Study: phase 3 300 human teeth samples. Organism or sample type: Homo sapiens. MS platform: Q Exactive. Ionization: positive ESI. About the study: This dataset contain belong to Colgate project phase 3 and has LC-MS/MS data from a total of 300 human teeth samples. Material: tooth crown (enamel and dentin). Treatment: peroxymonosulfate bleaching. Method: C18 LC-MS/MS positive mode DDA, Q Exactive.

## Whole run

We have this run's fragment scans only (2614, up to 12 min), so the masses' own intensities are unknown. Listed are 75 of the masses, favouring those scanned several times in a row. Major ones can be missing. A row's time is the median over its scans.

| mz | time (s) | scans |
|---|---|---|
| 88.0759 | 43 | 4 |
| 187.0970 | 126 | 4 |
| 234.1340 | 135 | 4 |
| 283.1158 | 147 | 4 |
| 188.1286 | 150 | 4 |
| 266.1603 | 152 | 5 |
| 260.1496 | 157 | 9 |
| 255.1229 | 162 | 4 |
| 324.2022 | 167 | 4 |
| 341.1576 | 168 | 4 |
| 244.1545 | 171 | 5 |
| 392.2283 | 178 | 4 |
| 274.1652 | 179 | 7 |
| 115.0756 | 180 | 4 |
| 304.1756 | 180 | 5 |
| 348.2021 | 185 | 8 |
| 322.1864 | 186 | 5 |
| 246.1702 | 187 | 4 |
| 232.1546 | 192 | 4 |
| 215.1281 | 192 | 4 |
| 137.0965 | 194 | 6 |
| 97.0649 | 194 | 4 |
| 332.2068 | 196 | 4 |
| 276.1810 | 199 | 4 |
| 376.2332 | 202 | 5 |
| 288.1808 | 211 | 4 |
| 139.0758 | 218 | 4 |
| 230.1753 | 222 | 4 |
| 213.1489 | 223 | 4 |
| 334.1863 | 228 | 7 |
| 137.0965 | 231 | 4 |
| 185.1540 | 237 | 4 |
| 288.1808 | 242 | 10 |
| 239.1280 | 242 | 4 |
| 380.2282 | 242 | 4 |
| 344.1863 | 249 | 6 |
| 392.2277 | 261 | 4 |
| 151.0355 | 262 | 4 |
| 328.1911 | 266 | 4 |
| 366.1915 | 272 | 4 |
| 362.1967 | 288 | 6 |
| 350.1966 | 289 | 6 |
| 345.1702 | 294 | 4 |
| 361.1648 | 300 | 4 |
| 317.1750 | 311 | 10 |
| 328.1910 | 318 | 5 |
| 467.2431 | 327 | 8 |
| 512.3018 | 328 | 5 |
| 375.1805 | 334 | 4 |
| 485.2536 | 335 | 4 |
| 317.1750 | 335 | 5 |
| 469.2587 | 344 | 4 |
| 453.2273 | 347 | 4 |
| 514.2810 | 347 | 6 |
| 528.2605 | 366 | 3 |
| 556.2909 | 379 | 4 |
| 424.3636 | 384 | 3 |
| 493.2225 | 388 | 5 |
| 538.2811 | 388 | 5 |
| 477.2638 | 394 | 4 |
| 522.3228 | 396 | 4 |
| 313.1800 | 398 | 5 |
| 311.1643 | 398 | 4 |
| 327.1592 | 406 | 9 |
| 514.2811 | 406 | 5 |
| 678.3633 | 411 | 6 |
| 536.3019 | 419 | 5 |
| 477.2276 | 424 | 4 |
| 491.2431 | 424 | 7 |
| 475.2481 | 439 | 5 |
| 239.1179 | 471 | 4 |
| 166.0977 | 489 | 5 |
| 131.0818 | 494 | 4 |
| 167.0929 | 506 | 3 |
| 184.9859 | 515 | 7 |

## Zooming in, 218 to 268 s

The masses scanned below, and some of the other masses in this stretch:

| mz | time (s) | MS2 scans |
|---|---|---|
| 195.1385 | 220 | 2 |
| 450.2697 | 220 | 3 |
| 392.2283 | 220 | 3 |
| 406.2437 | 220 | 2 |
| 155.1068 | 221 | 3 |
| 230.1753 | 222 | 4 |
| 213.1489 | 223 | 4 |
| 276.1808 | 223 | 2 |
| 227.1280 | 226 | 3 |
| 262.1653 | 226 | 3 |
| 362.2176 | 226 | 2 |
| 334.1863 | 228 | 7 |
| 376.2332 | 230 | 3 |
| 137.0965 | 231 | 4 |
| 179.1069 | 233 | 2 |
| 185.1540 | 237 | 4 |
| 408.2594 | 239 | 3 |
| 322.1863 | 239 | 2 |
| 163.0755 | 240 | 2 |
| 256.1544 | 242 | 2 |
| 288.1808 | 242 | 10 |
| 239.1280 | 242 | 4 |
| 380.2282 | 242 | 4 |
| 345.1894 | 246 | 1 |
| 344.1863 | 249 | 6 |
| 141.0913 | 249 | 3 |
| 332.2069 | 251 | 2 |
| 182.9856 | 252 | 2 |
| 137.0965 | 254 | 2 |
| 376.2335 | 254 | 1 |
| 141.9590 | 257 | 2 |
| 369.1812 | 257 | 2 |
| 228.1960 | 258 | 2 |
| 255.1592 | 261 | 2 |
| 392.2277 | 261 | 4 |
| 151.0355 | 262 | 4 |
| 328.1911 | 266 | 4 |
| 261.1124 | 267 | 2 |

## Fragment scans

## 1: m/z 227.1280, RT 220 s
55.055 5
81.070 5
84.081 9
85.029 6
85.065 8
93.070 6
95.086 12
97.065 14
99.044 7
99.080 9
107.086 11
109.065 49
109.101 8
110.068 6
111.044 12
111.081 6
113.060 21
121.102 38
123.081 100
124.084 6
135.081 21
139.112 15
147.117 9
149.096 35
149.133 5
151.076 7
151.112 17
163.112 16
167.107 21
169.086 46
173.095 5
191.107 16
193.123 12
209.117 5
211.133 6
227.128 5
The ion is C12H19O4+.
Assigned peaks: 227.128 C12H19O4+ (precursor) | 209.117 C12H17O3+ (loss of H2O) | 191.107 C12H15O2+ (loss of 2 H2O) | 169.086 C9H13O3+ (loss of C3H6O) | 167.107 C10H15O2+ (loss of C2H4O2) | 163.112 C11H15O+ (loss of CH2O2 + H2O) | 151.112 C10H15O+ (loss of C2H4O3) | 151.076 C9H11O2+ (loss of C3H8O2) | 149.133 C11H17+ (loss of CH2O4) | 149.096 C10H13O+ (loss of C2H6O3) | 147.117 C11H15+ (loss of CH4O4) | 139.112 C9H15O+ (loss of C3H4O3) | 135.081 C9H11O+ (loss of C3H8O3) | 121.102 C9H13+ | 113.060 C6H9O2+ | 111.081 C7H11O+ | 111.044 C6H7O2+ | 109.101 C8H13+ | 109.065 C7H9O+ | 107.086 C8H11+ | 99.080 C6H11O+ | 99.044 C5H7O2+ | 97.065 C6H9O+ | 95.086 C7H11+ | 93.070 C7H9+ | 85.065 C5H9O+ | 85.029 C4H5O2+ | 81.070 C6H9+ | 55.055 C4H7+

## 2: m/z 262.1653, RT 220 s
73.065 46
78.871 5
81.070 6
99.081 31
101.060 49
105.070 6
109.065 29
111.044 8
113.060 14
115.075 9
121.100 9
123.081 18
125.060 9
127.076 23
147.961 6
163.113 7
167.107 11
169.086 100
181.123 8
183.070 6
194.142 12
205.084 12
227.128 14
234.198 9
C12H24NO5+; most likely C12H20O5 as [M+NH4]+. No structure assigned.
Assigned peaks: 227.128 C12H19O4+ (loss of H2O + NH3) | 181.123 C11H17O2+ | 169.086 C9H13O3+ | 167.107 C10H15O2+ | 127.076 C7H11O2+ | 125.060 C7H9O2+ | 115.075 C6H11O2+ | 113.060 C6H9O2+ | 111.044 C6H7O2+ | 109.065 C7H9O+ | 105.070 C8H9+ | 101.060 C5H9O2+ | 99.081 C6H11O+ | 81.070 C6H9+ | 73.065 C4H9O+

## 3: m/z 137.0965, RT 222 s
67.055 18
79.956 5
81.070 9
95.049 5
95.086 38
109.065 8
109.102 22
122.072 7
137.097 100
The ion is C9H13O+.
Candidates for C9H12O [M+H]+, with the chance of each: 4-Ethyl-2-methylphenol, CCc1ccc(O)c(C)c1 (0.05) | 2-Ethyl-6-methylphenol, CCc1cccc(C)c1O (0.04) | Cc1ccc(C(C)O)cc1 (0.04) | 2-Ethyl-4-methylphenol, CCc1cc(C)ccc1O (0.03) | something else (0.84)
Assigned peaks: 137.097 C9H13O+ (precursor) | 122.072 C8H10O+• | 109.102 C8H13+ (loss of CO) | 109.065 C7H9O+ (loss of C2H4) | 95.086 C7H11+ (loss of C2H2O) | 95.049 C6H7O+ (loss of C3H6) | 81.070 C6H9+ (loss of C3H4O) | 67.055 C5H7+ (loss of C4H6O)

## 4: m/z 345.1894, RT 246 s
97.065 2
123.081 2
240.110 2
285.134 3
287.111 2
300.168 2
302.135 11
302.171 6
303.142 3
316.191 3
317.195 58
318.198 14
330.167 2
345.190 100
The ion is C20H26NO4+. What was isolated is the M+1 isotope of that ion.

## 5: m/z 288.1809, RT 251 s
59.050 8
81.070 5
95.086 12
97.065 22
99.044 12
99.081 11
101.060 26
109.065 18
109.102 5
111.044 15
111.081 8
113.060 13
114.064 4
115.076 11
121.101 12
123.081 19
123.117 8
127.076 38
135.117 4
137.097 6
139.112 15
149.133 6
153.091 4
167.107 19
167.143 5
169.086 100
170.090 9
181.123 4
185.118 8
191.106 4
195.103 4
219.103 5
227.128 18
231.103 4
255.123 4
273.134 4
C14H26NO5+; most likely C14H22O5 as [M+NH4]+. No structure assigned.
Assigned peaks: 227.128 C12H19O4+ (loss of C2H7NO) | 191.106 C12H15O2+ | 185.118 C10H17O3+ | 181.123 C11H17O2+ | 169.086 C9H13O3+ | 167.143 C11H19O+ | 167.107 C10H15O2+ | 149.133 C11H17+ | 139.112 C9H15O+ | 137.097 C9H13O+ | 135.117 C10H15+ | 127.076 C7H11O2+ | 123.117 C9H15+ | 121.101 C9H13+ | 115.076 C6H11O2+ | 113.060 C6H9O2+ | 111.081 C7H11O+ | 111.044 C6H7O2+ | 109.102 C8H13+ | 109.065 C7H9O+ | 101.060 C5H9O2+ | 99.081 C6H11O+ | 99.044 C5H7O2+ | 97.065 C6H9O+ | 95.086 C7H11+ | 81.070 C6H9+ | 59.050 C3H7O+

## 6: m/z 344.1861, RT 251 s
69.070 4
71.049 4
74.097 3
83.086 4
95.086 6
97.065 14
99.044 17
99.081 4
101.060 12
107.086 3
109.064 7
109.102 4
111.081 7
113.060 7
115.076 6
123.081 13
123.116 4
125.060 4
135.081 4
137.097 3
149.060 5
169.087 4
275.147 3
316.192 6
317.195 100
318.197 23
The ion is C20H26NO4+. This scan alone may not settle the call. Much of the strong signal is not assigned to this ion.

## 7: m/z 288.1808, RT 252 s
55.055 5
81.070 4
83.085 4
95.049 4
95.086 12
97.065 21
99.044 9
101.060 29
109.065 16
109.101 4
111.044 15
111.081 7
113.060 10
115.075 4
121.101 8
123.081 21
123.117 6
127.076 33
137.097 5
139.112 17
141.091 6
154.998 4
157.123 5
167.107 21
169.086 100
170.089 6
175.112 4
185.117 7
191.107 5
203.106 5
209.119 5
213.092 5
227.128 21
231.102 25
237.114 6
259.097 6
C14H26NO5+; most likely C14H22O5 as [M+NH4]+. No structure assigned.
Assigned peaks: 227.128 C12H19O4+ (loss of C2H7NO) | 191.107 C12H15O2+ | 185.117 C10H17O3+ | 175.112 C12H15O+ | 169.086 C9H13O3+ | 167.107 C10H15O2+ | 157.123 C9H17O2+ | 141.091 C8H13O2+ | 139.112 C9H15O+ | 137.097 C9H13O+ | 127.076 C7H11O2+ | 123.117 C9H15+ | 121.101 C9H13+ | 113.060 C6H9O2+ | 111.081 C7H11O+ | 111.044 C6H7O2+ | 109.065 C7H9O+ | 101.060 C5H9O2+ | 99.044 C5H7O2+ | 97.065 C6H9O+ | 95.086 C7H11+ | 95.049 C6H7O+ | 55.055 C4H7+

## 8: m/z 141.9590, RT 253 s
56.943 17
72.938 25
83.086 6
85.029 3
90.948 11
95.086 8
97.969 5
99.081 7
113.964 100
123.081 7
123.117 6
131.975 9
Likely iron adduct ion: FeC3H4NO2+.

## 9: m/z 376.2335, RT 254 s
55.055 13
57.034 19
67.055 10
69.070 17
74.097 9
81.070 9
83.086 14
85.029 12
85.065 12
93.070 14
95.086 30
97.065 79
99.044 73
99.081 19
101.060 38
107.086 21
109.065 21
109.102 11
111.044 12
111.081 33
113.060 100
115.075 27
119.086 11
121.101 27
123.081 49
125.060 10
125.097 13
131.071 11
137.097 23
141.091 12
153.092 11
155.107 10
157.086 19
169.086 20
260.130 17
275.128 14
Tentative composition C18H34NO7+.
Assigned peaks: 260.130 C15H18NO3+ | 169.086 C9H13O3+ | 157.086 C8H13O3+ | 155.107 C9H15O2+ | 153.092 C9H13O2+ | 141.091 C8H13O2+ | 137.097 C9H13O+ | 131.071 C6H11O3+ | 125.097 C8H13O+ | 125.060 C7H9O2+ | 121.101 C9H13+ | 119.086 C9H11+ | 115.075 C6H11O2+ | 113.060 C6H9O2+ | 111.081 C7H11O+ | 111.044 C6H7O2+ | 109.102 C8H13+ | 109.065 C7H9O+ | 107.086 C8H11+ | 101.060 C5H9O2+ | 99.081 C6H11O+ | 99.044 C5H7O2+ | 97.065 C6H9O+ | 95.086 C7H11+ | 93.070 C7H9+ | 85.065 C5H9O+ | 85.029 C4H5O2+ | 83.086 C6H11+ | 81.070 C6H9+ | 69.070 C5H9+ | 67.055 C5H7+ | 57.034 C3H5O+ | 55.055 C4H7+

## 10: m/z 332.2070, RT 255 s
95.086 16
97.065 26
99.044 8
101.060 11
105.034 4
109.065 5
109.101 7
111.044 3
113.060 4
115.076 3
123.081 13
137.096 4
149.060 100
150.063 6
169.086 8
C16H30NO6+; most likely C16H26O6 as [M+NH4]+. No structure assigned. This scan alone may not settle the call.
Assigned peaks: 169.086 C9H13O3+ | 149.060 C9H9O2+ | 113.060 C6H9O2+ | 109.101 C8H13+ | 109.065 C7H9O+ | 105.034 C7H5O+ | 101.060 C5H9O2+ | 99.044 C5H7O2+ | 97.065 C6H9O+ | 95.086 C7H11+

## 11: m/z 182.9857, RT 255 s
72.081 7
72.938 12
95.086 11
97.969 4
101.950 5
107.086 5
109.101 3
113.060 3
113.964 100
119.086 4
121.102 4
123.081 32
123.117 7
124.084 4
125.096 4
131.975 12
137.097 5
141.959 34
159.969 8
Likely iron adduct ion: FeC5H7N2O2+.

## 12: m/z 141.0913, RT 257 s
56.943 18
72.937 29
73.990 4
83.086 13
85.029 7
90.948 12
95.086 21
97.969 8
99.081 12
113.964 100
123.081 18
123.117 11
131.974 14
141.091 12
C8H13O2+; most likely C8H12O2 as [M+H]+. No structure assigned. Much of the strong signal is not assigned to this ion.

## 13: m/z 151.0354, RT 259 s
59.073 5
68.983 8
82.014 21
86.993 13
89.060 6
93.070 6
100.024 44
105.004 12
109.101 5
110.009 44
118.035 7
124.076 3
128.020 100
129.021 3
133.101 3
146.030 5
Likely magnesium adduct ion: MgC5H7N2O2+.

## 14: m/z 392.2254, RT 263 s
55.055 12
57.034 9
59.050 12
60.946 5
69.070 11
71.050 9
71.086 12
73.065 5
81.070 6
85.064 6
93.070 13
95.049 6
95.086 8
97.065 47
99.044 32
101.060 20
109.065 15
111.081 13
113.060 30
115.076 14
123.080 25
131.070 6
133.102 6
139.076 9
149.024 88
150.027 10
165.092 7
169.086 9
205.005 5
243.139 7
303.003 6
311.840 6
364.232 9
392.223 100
Ranked ion formulas (unconfirmed): C22H34NO3S+, score 0.89. The first would be C22H33NO3S as [M+H]+. Under C22H34NO3S+: assigned product ions: 364.232 C21H34NO2S+, 243.139 C16H19O2+, 169.086 C9H13O3+, 165.092 C10H13O2+, 149.024 C8H5O3+, 139.076 C8H11O2+, 133.102 C10H13+, 131.070 C6H11O3+, 115.076 C6H11O2+, 113.060 C6H9O2+, 111.081 C7H11O+, 109.065 C7H9O+, 101.060 C5H9O2+, 99.044 C5H7O2+, 97.065 C6H9O+, 95.086 C7H11+, 95.049 C6H7O+, 93.070 C7H9+, 85.064 C5H9O+, 81.070 C6H9+, 73.065 C4H9O+, 71.086 C5H11+, 71.050 C4H7O+, 69.070 C5H9+, 59.050 C3H7O+, 57.034 C3H5O+, 55.055 C4H7+. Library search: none.

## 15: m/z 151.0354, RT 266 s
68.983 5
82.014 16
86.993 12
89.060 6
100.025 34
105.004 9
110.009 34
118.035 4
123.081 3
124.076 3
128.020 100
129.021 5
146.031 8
Likely magnesium adduct ion: MgC5H7N2O2+.

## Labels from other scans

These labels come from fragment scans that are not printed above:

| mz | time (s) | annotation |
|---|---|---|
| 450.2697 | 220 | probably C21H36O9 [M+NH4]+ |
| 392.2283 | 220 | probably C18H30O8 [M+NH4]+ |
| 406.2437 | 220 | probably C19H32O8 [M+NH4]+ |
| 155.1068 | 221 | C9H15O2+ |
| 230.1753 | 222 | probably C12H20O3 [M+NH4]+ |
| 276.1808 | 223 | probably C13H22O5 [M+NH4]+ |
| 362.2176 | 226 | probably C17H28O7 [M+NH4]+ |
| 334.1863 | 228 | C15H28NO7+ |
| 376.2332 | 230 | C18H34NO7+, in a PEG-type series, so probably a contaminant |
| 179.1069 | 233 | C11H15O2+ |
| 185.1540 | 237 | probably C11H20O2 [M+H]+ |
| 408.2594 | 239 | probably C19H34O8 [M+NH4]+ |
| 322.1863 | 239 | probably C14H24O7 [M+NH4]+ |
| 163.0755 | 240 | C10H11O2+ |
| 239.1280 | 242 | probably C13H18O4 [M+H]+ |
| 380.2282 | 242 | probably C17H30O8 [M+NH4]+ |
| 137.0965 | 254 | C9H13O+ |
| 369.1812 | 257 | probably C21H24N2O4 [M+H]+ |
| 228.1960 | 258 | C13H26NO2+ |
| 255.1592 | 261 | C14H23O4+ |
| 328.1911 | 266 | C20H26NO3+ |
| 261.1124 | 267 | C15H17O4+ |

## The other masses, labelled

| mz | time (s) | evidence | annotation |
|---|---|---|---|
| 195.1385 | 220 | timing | probably [M+H-H2O]+ of the molecule that gives 230.1753 (C12H20O3) |
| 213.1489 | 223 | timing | probably [M+H]+ of the molecule that gives 230.1753 (C12H20O3) |
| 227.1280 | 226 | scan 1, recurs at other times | C12H19O4+ (perhaps background, or a peak's tail) |
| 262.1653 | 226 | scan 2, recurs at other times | probably C12H20O5 [M+NH4]+ (perhaps background, or a peak's tail) |
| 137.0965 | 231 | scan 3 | C9H13O+ |
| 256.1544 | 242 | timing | probably [M+NH4]+ of the molecule that gives 239.1280 (C13H18O4) |
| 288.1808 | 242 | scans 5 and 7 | probably C14H22O5 [M+NH4]+, in a PEG-type series, so probably a contaminant |
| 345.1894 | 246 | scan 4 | perhaps an isotope peak of C20H26NO4+ |
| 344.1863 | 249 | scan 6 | probably C20H26NO4+ (the spectrum may be mixed) |
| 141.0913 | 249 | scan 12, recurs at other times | probably C8H12O2 [M+H]+ (the spectrum may be mixed) (perhaps background, or a peak's tail) |
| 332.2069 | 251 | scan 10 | probably C16H26O6 [M+NH4]+, in a PEG-type series, so probably a contaminant |
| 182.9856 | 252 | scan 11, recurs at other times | probably an iron adduct ion (perhaps background, or a peak's tail) |
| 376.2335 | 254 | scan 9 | tentatively C18H34NO7+, in a PEG-type series, so probably a contaminant |
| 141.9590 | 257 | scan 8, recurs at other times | probably an iron adduct ion (perhaps background, or a peak's tail) |
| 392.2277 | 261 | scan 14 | no label |
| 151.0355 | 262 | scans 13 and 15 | probably a magnesium adduct ion |

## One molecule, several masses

- At 222 s, 3 masses probably come from one molecule, C12H20O3: 230.1753 [M+NH4]+, 213.1489 [M+H]+ and 195.1385 [M+H-H2O]+.
- At 242 s, 2 masses probably come from one molecule, C13H18O4: 239.1280 [M+H]+ and 256.1544 [M+NH4]+.